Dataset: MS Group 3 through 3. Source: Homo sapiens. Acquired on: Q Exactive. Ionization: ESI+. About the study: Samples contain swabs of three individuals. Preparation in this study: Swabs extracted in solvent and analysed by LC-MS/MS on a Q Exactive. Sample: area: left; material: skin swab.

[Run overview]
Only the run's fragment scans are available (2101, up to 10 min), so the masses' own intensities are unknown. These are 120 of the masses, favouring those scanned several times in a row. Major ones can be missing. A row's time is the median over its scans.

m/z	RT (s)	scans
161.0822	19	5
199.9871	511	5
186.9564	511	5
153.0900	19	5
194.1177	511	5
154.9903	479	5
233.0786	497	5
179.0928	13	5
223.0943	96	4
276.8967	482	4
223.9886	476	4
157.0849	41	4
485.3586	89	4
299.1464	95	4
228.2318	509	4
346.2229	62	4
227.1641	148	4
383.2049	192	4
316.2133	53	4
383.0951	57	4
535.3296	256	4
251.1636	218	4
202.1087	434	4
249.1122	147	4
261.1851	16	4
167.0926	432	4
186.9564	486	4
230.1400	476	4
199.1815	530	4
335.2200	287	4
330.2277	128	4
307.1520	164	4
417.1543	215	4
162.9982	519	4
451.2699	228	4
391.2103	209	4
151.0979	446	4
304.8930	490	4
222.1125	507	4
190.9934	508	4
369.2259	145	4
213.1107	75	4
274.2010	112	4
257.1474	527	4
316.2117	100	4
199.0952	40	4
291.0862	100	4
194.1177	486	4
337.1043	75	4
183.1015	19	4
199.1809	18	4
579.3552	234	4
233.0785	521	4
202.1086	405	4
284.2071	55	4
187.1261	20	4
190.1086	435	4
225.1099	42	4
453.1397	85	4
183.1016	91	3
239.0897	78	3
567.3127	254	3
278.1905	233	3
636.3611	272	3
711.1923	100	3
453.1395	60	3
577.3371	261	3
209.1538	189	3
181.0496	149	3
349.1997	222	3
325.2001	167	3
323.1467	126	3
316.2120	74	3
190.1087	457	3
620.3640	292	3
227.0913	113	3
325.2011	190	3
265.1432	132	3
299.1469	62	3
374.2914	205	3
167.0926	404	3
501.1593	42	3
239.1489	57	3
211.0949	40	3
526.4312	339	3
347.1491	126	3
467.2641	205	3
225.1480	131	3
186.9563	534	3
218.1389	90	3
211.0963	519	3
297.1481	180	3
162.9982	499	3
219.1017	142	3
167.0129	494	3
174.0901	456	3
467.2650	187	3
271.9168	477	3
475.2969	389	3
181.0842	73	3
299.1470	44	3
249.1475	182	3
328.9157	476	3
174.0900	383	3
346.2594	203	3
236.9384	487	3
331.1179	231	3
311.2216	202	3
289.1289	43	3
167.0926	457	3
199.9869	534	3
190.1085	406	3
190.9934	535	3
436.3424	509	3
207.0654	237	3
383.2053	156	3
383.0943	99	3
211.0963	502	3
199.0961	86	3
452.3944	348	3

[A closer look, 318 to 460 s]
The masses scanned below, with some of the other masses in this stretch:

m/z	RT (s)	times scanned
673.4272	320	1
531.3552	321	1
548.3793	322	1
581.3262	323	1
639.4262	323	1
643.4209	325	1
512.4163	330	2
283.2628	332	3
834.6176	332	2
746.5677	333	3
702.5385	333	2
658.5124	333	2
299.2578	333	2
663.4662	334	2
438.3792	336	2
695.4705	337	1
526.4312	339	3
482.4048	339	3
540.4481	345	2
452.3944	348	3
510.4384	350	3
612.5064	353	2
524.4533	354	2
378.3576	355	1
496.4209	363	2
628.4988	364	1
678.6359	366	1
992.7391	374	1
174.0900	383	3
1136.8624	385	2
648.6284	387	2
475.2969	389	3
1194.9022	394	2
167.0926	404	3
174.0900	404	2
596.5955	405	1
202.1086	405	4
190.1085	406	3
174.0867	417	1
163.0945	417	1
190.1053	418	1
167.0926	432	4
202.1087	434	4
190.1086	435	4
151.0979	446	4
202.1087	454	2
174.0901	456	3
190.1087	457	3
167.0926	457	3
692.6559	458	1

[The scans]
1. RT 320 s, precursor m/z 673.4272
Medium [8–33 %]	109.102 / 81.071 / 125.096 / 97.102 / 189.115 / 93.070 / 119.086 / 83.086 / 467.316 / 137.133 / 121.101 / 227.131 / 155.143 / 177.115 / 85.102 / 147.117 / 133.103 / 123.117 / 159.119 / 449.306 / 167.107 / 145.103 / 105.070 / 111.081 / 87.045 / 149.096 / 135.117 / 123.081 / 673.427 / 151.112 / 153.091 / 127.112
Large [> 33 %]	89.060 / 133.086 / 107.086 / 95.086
By mass alone: 155.143 C10H19O+, 151.112 C10H15O+, 147.117 C11H15+, 137.133 C10H17+, 135.117 C10H15+, 133.086 C6H13O3+, 127.112 C8H15O+, 123.117 C9H15+, 119.086 C9H11+, 111.081 C7H11O+, 109.102 C8H13+, 107.086 C8H11+, 105.070 C8H9+, 97.102 C7H13+, 95.086 C7H11+, 93.070 C7H9+, 89.060 C4H9O2+, 87.045 C4H7O2+, 85.102 C6H13+, 83.086 C6H11+, 81.071 C6H9+. Formula candidates: C34H61N2O11+ 0.15. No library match.

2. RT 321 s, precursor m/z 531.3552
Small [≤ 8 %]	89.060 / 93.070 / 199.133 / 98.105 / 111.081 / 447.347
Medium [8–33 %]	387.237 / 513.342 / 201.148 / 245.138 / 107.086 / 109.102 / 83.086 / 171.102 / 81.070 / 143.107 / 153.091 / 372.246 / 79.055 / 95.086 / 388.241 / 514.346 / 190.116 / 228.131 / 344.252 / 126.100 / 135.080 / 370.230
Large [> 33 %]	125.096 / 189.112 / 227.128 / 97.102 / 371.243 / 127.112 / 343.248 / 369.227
Tentative composition C28H51O9+.
Peaks: 79.055 C6H7+; 81.070 C6H9+; 83.086 C6H11+; 89.060 C4H9O2+; 93.070 C7H9+; 95.086 C7H11+; 97.102 C7H13+; 107.086 C8H11+; 109.102 C8H13+; 111.081 C7H11O+; 127.112 C8H15O+; 143.107 C8H15O2+; 153.091 C9H13O2+; 171.102 C9H15O3+; 189.112 C9H17O4+; 199.133 C11H19O3+; 201.148 C11H21O3+; 227.128 C12H19O4+; 245.138 C12H21O5+; 343.248 C19H35O5+ loss of C9H16O4; 369.227 C20H33O6+ loss of C8H18O3; 371.243 C20H35O6+ loss of C8H16O3; 387.237 C20H35O7+ loss of C8H16O2; 513.342 C28H49O8+ loss of H2O

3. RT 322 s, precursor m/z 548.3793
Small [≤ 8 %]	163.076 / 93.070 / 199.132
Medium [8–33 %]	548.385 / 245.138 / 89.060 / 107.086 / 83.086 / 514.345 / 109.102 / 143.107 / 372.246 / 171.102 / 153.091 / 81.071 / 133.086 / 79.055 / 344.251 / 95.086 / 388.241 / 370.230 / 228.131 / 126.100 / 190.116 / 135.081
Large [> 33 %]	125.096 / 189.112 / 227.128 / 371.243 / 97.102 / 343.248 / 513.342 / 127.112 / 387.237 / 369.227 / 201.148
Tentative composition C28H54NO9+.
Peaks: 79.055 C6H7+; 81.071 C6H9+; 83.086 C6H11+; 89.060 C4H9O2+; 93.070 C7H9+; 95.086 C7H11+; 97.102 C7H13+; 107.086 C8H11+; 109.102 C8H13+; 127.112 C8H15O+; 133.086 C6H13O3+; 143.107 C8H15O2+; 153.091 C9H13O2+; 163.076 C10H11O2+; 171.102 C9H15O3+; 189.112 C9H17O4+; 199.132 C11H19O3+; 201.148 C11H21O3+; 227.128 C12H19O4+; 245.138 C12H21O5+; 343.248 C19H35O5+; 371.243 C20H35O6+ loss of C8H19NO3; 387.237 C20H35O7+ loss of C8H19NO2; 513.342 C28H49O8+ loss of H2O + NH3; 548.385 precursor

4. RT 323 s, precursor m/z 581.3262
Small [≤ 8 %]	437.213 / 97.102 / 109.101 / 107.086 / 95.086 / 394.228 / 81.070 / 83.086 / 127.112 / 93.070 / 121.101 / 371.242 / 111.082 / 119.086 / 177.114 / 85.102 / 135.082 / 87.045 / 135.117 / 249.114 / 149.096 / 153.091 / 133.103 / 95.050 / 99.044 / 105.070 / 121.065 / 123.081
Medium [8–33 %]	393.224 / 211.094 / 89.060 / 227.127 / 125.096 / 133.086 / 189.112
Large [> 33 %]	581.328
Tentative composition C29H50NaO10+.
Peaks: 81.070 C6H9+; 83.086 C6H11+; 85.102 C6H13+; 87.045 C4H7O2+; 89.060 C4H9O2+; 93.070 C7H9+; 95.050 C6H7O+; 95.086 C7H11+; 97.102 C7H13+; 99.044 C5H7O2+; 105.070 C8H9+; 107.086 C8H11+; 109.101 C8H13+; 119.086 C9H11+; 121.065 C8H9O+; 127.112 C8H15O+; 133.086 C6H13O3+; 135.117 C10H15+; 153.091 C9H13O2+; 189.112 C9H17O4+; 211.094 C9H16NaO4+; 227.127 C12H19O4+; 371.242 C20H35O6+; 393.224 C20H34NaO6+ loss of C9H16O4; 437.213 C21H34NaO8+ loss of C8H16O2; 581.328 precursor

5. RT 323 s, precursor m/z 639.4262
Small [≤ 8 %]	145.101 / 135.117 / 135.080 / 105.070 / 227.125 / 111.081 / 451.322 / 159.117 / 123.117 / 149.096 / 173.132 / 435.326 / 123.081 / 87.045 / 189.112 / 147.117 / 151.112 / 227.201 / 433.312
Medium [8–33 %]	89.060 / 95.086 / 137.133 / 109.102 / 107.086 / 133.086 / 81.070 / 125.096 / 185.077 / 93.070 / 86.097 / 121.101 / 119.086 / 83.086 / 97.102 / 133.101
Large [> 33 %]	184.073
By mass alone: 173.132 C13H17+, 159.117 C12H15+, 151.112 C10H15O+, 147.117 C11H15+, 145.101 C11H13+, 137.133 C10H17+, 135.117 C10H15+, 133.101 C10H13+, 133.086 C6H13O3+, 123.117 C9H15+, 119.086 C9H11+, 111.081 C7H11O+, 109.102 C8H13+, 107.086 C8H11+, 105.070 C8H9+, 97.102 C7H13+, 95.086 C7H11+, 93.070 C7H9+, 89.060 C4H9O2+, 87.045 C4H7O2+, 86.097 C5H12N+, 83.086 C6H11+, 81.070 C6H9+. No confident formula. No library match.

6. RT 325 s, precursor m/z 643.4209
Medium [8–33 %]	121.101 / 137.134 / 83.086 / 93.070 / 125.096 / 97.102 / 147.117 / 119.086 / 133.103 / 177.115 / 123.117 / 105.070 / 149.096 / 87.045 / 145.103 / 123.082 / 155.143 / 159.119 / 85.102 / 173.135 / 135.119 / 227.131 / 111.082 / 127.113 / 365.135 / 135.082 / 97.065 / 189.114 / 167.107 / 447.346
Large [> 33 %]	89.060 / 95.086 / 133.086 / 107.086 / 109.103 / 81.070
Formula candidates: C38H59O8+ 0.63. Top candidate: [M+H]+ of C38H58O8. If C38H59O8+: fragment formulas: 447.346 C28H47O4+, 167.107 C10H15O2+, 155.143 C10H19O+, 147.117 C11H15+, 123.117 C9H15+, 119.086 C9H11+, 107.086 C8H11+, 105.070 C8H9+, 97.102 C7H13+, 97.065 C6H9O+, 95.086 C7H11+, 93.070 C7H9+, 87.045 C4H7O2+, 85.102 C6H13+, 83.086 C6H11+, 81.070 C6H9+. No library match. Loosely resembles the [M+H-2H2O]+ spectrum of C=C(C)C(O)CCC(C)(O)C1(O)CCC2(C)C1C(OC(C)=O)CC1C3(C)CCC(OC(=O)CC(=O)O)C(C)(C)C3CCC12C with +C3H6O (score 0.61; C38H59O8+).

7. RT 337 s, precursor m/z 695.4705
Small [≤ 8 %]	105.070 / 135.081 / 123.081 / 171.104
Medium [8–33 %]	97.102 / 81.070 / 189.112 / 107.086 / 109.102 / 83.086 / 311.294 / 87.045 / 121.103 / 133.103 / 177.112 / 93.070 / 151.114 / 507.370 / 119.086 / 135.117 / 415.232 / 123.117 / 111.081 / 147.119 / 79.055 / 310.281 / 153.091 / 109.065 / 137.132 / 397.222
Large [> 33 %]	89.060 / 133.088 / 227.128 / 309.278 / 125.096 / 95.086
By mass alone: 137.132 C10H17+, 135.117 C10H15+, 123.117 C9H15+, 119.086 C9H11+, 111.081 C7H11O+, 109.102 C8H13+, 109.065 C7H9O+, 107.086 C8H11+, 105.070 C8H9+, 97.102 C7H13+, 95.086 C7H11+, 93.070 C7H9+, 89.060 C4H9O2+, 87.045 C4H7O2+, 83.086 C6H11+, 81.070 C6H9+, 79.055 C6H7+. No confident formula. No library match.

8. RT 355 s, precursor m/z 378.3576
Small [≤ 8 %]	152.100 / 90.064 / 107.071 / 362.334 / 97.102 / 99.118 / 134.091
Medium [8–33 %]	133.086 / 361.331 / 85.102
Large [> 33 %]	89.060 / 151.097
Tentatively 2-[2-(2-pentadecoxyethoxy)ethoxy]ethanol, CCCCCCCCCCCCCCCOCCOCCOCCO or a related isomer (C21H44O4, [M+NH4]+). Likely class: Organooxygen compounds.
Peaks: 85.102 C6H13+; 107.071 C4H11O3+; 151.097 C6H15O4+; 361.331 C21H45O4+ loss of NH3

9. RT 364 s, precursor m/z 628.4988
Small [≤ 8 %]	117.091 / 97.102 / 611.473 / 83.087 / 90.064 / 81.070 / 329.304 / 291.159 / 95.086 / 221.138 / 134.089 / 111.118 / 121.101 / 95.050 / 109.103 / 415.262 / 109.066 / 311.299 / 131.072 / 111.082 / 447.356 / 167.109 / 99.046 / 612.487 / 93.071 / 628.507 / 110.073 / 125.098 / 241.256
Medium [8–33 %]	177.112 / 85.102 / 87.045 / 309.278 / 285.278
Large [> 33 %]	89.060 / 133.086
Tentatively CCCCCCCCCCCCCCOCCOCCOCCOCCOCCOCCOCCOCCOCCO or a related isomer (C32H66O10, [M+NH4]+).
Peaks: 81.070 C6H9+; 85.102 C6H13+; 87.045 C4H7O2+; 89.060 C4H9O2+; 97.102 C7H13+; 117.091 C6H13O2+; 133.086 C6H13O3+; 177.112 C8H17O4+; 285.278 C18H37O2+; 291.159 C17H23O4+; 309.278 C20H37O2+; 329.304 C20H41O3+; 611.473 C32H67O10+ loss of NH3; 628.507 precursor

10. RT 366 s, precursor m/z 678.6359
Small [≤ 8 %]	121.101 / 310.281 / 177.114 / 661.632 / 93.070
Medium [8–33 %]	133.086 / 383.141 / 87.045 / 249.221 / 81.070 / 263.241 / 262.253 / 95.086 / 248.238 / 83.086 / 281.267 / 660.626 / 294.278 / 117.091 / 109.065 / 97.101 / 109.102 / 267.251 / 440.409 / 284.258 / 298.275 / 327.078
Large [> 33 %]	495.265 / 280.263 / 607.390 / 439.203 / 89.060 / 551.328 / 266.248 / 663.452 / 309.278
Precursor loses H2O to 660.626. By mass alone: 133.086 C6H13O3+, 117.091 C6H13O2+, 109.102 C8H13+, 109.065 C7H9O+, 97.101 C7H13+, 95.086 C7H11+, 93.070 C7H9+, 89.060 C4H9O2+, 87.045 C4H7O2+, 83.086 C6H11+, 81.070 C6H9+. No confident formula. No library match.

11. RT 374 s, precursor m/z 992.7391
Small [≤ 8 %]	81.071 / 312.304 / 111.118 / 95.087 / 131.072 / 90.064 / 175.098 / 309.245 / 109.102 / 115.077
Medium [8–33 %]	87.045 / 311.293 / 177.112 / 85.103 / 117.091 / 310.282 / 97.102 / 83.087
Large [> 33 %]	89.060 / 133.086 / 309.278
C50H106NO17+; most likely C50H102O17 as [M+NH4]+. No structure assigned.
Peaks: 87.045 C4H7O2+; 89.060 C4H9O2+; 97.102 C7H13+; 117.091 C6H13O2+; 133.086 C6H13O3+; 177.112 C8H17O4+; 309.278 C20H37O2+
Structure candidates for C50H102O17 [M+NH4]+, most likely first: CCCCCCCCCCCCCCCCCCOCCOCCOCCOCCOCCOCCOCCOCCOCCOCCOCCOCCOCCOCCOCCOCCO, p=0.52; CC(C)CCCCCCCCCCCCCCCOCCOCCOCCOCCOCCOCCOCCOCCOCCOCCOCCOCCOCCOCCOCCOCCO, p=0.04; not listed, p=0.44

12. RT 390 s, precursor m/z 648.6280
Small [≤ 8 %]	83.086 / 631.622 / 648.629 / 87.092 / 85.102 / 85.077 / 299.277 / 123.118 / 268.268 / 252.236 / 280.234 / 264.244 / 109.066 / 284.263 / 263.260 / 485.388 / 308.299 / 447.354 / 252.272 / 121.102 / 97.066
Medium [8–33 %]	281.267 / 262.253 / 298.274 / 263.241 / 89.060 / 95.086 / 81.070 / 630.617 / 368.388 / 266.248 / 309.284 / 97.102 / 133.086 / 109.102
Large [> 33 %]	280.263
A weak lead: Cer 42:2;O2, C42H81NO3, [M+H]+.
Peaks: 81.070 C6H9+; 83.086 C6H11+; 85.102 C6H13+; 95.086 C7H11+; 97.102 C7H13+; 109.102 C8H13+; 262.253 C18H32N+; 266.248 C17H32NO+; 280.263 C18H34NO+; 298.274 C18H36NO2+; 368.388 C24H50NO+; 630.617 C42H80NO2+ loss of H2O; 648.629 precursor

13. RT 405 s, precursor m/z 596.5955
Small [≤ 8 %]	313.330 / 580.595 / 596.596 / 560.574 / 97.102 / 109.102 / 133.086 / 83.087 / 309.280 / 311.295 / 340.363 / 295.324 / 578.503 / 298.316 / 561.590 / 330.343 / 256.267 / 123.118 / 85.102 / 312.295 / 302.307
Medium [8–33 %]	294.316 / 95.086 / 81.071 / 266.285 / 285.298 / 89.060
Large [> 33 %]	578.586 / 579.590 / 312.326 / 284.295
A weak lead: Cer 38:0;O2, C38H77NO3, [M+H]+.
Peaks: 95.086 C7H11+; 97.102 C7H13+; 109.102 C8H13+; 266.285 C18H36N+; 284.295 C18H38NO+; 294.316 C20H40N+; 309.280 C20H37O2+; 311.295 C20H39O2+; 312.326 C20H42NO+; 578.586 C38H76NO2+ loss of H2O; 596.596 precursor

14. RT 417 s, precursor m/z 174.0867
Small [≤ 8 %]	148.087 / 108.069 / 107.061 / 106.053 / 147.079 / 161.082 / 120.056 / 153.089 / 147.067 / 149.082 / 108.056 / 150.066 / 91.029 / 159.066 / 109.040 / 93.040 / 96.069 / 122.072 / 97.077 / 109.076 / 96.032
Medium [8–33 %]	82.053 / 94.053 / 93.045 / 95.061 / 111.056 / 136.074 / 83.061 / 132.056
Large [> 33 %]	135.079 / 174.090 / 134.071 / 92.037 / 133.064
By mass alone: 111.056 C5H7N2O+, 107.061 C6H7N2+, 95.061 C5H7N2+, 83.061 C4H7N2+. No confident formula. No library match.

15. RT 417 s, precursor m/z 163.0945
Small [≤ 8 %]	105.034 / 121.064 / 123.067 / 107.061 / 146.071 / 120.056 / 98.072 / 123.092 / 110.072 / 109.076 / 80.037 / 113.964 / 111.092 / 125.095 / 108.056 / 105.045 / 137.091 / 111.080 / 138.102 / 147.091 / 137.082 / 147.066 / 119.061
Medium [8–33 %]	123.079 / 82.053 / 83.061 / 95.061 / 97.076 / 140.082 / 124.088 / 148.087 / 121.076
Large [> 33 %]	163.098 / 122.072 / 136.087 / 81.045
By mass alone: 97.076 C5H9N2+, 95.061 C5H7N2+, 83.061 C4H7N2+, 81.045 C4H5N2+. No confident formula. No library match.

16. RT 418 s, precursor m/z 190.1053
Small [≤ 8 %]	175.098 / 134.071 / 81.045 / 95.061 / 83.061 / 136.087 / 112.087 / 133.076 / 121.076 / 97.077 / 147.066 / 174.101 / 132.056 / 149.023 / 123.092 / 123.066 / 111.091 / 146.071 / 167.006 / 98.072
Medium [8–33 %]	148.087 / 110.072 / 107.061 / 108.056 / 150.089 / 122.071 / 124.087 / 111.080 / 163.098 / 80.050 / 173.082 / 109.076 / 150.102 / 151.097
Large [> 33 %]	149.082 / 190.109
By mass alone: 136.087 C7H10N3+, 124.087 C6H10N3+, 122.071 C6H8N3+, 110.072 C5H8N3+, 109.076 C6H9N2+, 107.061 C6H7N2+, 95.061 C5H7N2+, 83.061 C4H7N2+, 81.045 C4H5N2+. No confident formula. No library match.

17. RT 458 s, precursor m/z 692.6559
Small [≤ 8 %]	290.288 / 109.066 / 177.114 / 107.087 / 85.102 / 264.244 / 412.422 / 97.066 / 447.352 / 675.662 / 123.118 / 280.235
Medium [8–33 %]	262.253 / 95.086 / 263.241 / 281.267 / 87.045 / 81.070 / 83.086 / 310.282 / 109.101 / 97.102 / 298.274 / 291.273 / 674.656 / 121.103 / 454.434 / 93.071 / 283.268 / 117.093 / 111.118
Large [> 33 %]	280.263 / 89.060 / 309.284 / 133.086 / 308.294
Tentative composition C44H86NO4+.
Peaks: 81.070 C6H9+; 83.086 C6H11+; 87.045 C4H7O2+; 95.086 C7H11+; 97.066 C6H9O+; 97.102 C7H13+; 109.101 C8H13+; 262.253 C18H32N+; 280.263 C18H34NO+; 298.274 C18H36NO2+; 308.294 C20H38NO+

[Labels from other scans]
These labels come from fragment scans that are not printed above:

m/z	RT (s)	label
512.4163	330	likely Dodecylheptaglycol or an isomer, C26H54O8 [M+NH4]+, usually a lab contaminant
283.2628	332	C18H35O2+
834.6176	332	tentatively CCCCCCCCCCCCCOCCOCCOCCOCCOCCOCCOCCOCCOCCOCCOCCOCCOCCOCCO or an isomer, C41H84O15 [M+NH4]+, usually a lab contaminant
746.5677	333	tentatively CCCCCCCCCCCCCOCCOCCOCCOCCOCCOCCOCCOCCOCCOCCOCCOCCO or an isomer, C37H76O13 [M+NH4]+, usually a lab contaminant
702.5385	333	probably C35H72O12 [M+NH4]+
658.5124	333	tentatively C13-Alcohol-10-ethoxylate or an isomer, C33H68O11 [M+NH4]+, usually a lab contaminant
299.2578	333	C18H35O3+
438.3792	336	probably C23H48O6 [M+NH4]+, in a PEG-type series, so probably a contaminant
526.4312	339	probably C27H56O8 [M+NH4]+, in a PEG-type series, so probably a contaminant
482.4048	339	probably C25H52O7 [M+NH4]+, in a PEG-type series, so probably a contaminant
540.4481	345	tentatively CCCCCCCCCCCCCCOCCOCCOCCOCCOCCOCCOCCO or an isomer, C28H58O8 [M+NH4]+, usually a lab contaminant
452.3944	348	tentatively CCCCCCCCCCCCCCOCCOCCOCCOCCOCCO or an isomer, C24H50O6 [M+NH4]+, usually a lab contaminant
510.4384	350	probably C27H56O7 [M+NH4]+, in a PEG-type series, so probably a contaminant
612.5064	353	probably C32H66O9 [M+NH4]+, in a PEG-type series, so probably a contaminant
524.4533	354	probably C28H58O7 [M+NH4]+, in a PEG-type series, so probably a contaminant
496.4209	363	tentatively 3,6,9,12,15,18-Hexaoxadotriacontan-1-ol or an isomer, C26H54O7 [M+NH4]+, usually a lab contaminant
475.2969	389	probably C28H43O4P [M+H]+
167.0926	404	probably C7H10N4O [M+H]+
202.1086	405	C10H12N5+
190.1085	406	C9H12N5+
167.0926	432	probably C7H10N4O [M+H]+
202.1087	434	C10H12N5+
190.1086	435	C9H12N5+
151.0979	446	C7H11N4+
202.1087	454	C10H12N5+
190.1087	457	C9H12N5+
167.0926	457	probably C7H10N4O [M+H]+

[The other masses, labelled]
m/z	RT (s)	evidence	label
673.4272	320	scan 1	unassigned
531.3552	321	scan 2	tentatively C28H51O9+
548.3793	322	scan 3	tentatively C28H54NO9+
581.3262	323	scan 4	tentatively C29H50NaO10+
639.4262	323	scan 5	unassigned
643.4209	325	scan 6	unassigned
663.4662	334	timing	probably [M+Na]+ of the molecule that gives 658.5124 (tentatively C13-Alcohol-10-ethoxylate or an isomer), usually a lab contaminant
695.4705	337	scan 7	unassigned
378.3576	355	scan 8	tentatively 2-[2-(2-pentadecoxyethoxy)ethoxy]ethanol or an isomer, C21H44O4 [M+NH4]+, usually a lab contaminant
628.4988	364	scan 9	tentatively CCCCCCCCCCCCCCOCCOCCOCCOCCOCCOCCOCCOCCOCCO or an isomer, C32H66O10 [M+NH4]+, usually a lab contaminant
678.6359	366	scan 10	unassigned
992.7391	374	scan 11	probably C50H102O17 [M+NH4]+
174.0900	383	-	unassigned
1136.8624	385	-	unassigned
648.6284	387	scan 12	tentatively Cer 42:2;O2, C42H81NO3 [M+H]+
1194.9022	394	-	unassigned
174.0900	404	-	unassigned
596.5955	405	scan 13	tentatively Cer 38:0;O2, C38H77NO3 [M+H]+
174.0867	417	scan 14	unassigned
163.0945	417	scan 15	unassigned
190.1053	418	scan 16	unassigned
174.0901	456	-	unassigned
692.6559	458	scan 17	tentatively C44H86NO4+

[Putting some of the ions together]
- At 333 s, 2 masses probably come from one molecule, tentatively C13-Alcohol-10-ethoxylate or an isomer (C33H68O11), usually a lab contaminant: 658.5124 [M+NH4]+ and 663.4662 [M+Na]+.